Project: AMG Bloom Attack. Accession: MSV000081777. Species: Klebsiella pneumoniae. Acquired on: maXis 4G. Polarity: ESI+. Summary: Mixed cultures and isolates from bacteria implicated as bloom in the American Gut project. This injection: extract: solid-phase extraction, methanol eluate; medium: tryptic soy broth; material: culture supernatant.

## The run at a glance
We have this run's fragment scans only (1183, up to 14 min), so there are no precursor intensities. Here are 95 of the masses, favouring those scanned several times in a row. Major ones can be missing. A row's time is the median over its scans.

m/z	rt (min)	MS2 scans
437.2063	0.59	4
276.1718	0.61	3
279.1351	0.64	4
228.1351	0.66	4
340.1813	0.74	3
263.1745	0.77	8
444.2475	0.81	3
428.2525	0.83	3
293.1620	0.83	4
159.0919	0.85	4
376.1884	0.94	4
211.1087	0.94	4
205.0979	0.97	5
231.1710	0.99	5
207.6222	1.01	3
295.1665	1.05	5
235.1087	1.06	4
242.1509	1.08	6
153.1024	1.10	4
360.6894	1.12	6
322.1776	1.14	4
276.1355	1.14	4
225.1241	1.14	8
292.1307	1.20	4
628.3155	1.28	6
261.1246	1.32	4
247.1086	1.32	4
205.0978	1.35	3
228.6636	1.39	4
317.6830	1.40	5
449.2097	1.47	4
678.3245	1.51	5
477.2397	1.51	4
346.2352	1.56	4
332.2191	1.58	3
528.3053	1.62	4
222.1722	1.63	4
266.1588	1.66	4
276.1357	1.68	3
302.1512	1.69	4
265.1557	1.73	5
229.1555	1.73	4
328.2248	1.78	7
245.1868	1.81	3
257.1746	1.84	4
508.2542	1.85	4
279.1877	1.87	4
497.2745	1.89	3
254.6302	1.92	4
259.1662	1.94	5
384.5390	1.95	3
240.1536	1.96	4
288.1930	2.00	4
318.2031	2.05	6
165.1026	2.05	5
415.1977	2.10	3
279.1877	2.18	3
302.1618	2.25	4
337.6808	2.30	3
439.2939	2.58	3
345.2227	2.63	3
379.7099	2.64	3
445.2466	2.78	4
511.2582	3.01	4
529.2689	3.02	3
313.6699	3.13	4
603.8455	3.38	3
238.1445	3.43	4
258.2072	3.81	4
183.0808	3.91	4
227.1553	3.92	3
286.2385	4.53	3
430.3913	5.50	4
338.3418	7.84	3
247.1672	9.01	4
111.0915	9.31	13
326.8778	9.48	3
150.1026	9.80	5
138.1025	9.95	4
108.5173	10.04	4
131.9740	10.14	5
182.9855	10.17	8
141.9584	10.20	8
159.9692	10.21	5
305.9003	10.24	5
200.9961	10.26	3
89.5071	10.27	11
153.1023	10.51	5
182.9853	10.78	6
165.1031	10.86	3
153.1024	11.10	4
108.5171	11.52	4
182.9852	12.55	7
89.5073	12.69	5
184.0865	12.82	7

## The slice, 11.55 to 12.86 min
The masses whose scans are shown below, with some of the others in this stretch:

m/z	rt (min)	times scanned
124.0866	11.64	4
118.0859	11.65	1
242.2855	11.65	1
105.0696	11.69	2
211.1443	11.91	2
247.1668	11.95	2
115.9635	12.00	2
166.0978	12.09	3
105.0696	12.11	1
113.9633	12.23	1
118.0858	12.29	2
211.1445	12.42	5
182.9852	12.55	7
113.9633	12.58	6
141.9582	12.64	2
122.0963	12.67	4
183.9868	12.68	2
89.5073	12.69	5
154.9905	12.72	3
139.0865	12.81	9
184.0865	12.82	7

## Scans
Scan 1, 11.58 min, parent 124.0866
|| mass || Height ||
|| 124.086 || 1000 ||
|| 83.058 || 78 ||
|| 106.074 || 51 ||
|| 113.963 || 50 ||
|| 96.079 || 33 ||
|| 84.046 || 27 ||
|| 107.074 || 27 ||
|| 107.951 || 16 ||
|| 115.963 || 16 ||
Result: Tentative composition C6H10N3+.

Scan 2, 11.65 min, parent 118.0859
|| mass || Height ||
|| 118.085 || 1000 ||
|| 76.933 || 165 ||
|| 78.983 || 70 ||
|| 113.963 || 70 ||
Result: Tentative composition C5H12NO2+.

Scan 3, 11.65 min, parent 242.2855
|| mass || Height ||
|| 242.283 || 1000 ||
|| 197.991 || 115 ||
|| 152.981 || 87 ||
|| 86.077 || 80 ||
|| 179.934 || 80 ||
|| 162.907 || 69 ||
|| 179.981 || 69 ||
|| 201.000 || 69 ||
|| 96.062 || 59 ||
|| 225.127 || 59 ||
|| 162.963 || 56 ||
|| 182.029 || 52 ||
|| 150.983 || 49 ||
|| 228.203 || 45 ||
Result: Tentative composition C16H36N+. This scan alone may not settle the call.

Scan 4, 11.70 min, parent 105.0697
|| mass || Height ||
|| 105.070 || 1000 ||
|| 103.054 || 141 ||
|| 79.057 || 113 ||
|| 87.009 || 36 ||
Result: Ion formula C8H9+; adduct and structure open. This scan alone may not settle the call.

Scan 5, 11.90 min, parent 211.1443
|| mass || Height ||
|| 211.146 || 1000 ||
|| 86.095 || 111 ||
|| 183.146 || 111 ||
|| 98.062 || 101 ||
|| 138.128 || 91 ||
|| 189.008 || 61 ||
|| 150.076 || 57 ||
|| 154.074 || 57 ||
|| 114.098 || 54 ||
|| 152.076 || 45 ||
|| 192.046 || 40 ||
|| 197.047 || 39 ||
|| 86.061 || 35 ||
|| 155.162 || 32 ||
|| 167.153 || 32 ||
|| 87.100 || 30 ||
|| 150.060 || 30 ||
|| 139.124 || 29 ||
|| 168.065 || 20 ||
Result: Tentatively Cyclo(proline-leucine), CC(C)CC1NC(=O)C2CCCN2C1=O or a related isomer (C11H18N2O2, [M+H]+).

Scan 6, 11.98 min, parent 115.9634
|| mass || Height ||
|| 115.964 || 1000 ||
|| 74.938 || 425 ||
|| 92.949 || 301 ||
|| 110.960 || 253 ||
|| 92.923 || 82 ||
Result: Reads as inorganic or metal-containing ion. Estimated probability 0.80.

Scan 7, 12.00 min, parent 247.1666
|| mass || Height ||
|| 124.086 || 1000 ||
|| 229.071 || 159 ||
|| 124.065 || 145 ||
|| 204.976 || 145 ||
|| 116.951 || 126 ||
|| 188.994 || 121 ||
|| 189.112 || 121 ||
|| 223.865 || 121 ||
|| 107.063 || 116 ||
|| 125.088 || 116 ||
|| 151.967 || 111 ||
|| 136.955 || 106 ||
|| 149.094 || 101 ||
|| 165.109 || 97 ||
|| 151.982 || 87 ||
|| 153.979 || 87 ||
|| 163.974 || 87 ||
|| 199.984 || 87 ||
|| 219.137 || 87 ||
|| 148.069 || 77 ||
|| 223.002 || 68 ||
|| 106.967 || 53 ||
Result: Ion formula C12H19N6+; adduct and structure open. This scan alone may not settle the call.

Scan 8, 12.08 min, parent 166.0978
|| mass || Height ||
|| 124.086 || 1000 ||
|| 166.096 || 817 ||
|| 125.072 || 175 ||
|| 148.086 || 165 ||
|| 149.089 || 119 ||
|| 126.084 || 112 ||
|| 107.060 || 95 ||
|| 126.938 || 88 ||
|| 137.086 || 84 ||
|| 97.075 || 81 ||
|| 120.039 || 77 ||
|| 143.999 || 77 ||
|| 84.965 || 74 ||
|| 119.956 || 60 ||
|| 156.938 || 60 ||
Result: Ion C8H12N3O+, likely [M+H]+ of C8H11N3O; structure open. This scan alone may not settle the call. Estimated probability 0.91.
Peak assignments: 166.096 precursor; 148.086 C8H10N3+ loss of H2O; 125.072 C6H9N2O+ loss of C2H3N; 124.086 C6H10N3+ loss of C2H2O; 107.060 C6H7N2+ loss of C2H5NO; 97.075 C5H9N2+ loss of C3H3NO

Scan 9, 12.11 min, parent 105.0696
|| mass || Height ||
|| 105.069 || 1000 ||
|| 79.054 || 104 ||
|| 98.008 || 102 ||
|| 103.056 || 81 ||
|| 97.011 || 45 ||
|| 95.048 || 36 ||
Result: Ion formula C8H9+; adduct and structure open.

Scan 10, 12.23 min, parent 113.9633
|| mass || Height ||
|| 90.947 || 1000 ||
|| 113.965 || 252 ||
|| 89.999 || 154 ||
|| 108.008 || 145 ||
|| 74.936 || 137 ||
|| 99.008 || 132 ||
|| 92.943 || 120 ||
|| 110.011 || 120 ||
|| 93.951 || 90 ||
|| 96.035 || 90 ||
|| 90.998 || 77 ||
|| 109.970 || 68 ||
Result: Likely iron adduct ion: FeC2H4NO+. This scan alone may not settle the call. Estimated probability 0.95.

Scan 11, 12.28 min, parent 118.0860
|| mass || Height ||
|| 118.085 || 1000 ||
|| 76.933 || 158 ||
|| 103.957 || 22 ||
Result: Tentative composition C5H12NO2+. This scan alone may not settle the call.

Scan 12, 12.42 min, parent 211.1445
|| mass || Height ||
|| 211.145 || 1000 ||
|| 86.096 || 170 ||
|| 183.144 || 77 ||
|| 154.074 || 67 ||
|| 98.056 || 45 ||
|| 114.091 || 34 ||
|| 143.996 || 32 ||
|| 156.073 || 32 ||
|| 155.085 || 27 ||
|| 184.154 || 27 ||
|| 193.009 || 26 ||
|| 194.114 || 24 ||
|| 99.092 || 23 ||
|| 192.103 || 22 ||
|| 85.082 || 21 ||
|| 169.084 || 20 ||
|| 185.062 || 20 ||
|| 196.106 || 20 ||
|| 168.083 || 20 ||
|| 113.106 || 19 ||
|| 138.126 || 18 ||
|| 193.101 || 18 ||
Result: Tentatively Cyclo(proline-leucine), CC(C)CC1NC(=O)C2CCCN2C1=O or a related isomer (C11H18N2O2, [M+H]+).

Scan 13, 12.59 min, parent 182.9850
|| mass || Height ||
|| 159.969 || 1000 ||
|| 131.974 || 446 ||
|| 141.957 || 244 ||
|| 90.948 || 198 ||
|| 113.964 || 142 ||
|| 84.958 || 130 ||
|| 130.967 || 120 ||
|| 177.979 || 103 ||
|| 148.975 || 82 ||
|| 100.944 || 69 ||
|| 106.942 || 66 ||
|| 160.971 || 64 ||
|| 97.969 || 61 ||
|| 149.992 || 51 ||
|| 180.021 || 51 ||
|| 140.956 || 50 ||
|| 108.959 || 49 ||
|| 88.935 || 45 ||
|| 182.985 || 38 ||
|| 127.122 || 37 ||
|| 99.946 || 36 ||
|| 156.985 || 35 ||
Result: Reads as inorganic or metal-containing ion. Estimated probability 0.80.

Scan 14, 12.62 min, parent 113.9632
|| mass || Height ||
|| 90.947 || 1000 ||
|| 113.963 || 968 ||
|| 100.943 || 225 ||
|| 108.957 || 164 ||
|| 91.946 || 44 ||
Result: Reads as inorganic or metal-containing ion. Estimated probability 0.80.

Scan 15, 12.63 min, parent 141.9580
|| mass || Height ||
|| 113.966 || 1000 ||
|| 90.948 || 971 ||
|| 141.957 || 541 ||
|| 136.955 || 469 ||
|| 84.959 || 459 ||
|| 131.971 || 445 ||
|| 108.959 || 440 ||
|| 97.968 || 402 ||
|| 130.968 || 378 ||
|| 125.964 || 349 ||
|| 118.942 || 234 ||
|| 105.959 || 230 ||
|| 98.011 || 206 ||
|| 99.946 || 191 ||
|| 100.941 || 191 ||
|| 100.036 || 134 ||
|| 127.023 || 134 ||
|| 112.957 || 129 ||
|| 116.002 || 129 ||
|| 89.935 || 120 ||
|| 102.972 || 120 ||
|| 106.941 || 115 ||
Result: Reads as inorganic or metal-containing ion. This scan alone may not settle the call. Estimated probability 0.78.

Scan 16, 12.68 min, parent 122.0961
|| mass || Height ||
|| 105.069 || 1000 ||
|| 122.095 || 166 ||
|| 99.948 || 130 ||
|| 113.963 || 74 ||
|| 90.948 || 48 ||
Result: Ion formula C8H12N+; adduct and structure open. This scan alone may not settle the call. Estimated probability 0.96.
Peak assignments: 122.095 precursor; 105.069 C8H9+ loss of NH3

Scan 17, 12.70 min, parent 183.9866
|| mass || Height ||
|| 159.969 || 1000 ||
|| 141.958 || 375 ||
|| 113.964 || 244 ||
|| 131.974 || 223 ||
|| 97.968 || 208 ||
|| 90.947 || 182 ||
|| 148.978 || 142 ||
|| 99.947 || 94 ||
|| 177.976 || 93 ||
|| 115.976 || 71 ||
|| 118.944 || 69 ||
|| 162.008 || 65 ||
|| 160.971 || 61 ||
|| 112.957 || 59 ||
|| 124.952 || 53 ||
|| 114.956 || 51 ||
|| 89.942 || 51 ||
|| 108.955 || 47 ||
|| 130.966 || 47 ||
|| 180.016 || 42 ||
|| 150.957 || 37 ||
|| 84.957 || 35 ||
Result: Reads as inorganic or metal-containing ion. Estimated probability 0.80.

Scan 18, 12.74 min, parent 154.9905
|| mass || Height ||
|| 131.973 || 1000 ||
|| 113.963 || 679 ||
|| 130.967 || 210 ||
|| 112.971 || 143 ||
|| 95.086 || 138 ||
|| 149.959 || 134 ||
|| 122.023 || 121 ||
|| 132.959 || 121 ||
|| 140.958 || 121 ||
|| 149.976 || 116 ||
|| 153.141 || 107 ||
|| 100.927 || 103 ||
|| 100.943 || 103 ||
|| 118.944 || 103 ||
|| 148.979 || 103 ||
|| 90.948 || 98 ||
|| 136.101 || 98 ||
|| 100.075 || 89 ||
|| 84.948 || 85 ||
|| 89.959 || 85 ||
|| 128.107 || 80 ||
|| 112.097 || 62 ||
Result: Reads as inorganic or metal-containing ion. This scan alone may not settle the call. Estimated probability 0.78.

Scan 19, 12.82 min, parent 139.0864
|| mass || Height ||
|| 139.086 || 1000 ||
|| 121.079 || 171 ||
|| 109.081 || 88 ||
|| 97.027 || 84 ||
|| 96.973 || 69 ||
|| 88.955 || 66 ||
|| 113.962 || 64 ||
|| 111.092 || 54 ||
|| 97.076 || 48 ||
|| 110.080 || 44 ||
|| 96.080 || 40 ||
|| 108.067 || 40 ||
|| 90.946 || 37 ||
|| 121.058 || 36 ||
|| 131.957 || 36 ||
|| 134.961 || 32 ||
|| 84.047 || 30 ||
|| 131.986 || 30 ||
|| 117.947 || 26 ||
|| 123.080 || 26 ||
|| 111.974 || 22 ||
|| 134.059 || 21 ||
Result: Tentative composition C7H11N2O+.

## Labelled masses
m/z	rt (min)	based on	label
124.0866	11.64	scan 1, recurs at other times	tentatively C6H10N3+ (perhaps background, or a peak's tail)
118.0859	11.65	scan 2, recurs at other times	tentatively C5H12NO2+ (perhaps background, or a peak's tail)
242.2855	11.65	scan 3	tentatively C16H36N+
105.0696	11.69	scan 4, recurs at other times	probably C8H9+ (perhaps background, or a peak's tail)
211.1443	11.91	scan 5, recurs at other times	tentatively Cyclo(proline-leucine) or an isomer, C11H18N2O2 [M+H]+ (perhaps background, or a peak's tail)
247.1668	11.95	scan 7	probably C12H19N6+
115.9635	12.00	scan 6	probably an inorganic or metal-containing ion
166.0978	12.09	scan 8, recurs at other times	probably C8H11N3O [M+H]+ (perhaps background, or a peak's tail)
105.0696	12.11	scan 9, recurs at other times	probably C8H9+ (perhaps background, or a peak's tail)
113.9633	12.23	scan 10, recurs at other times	probably an iron adduct ion (perhaps background, or a peak's tail)
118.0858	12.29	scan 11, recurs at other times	tentatively C5H12NO2+ (perhaps background, or a peak's tail)
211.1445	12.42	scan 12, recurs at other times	tentatively Cyclo(proline-leucine) or an isomer, C11H18N2O2 [M+H]+ (perhaps background, or a peak's tail)
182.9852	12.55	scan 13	probably an inorganic or metal-containing ion
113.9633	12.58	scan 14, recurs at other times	probably an inorganic or metal-containing ion (perhaps background, or a peak's tail)
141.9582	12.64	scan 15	probably an inorganic or metal-containing ion
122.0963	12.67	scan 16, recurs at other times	probably C8H12N+ (perhaps background, or a peak's tail)
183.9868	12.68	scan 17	probably an inorganic or metal-containing ion
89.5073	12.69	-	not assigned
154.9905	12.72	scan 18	probably an inorganic or metal-containing ion
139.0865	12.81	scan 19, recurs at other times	tentatively C7H11N2O+ (perhaps background, or a peak's tail)
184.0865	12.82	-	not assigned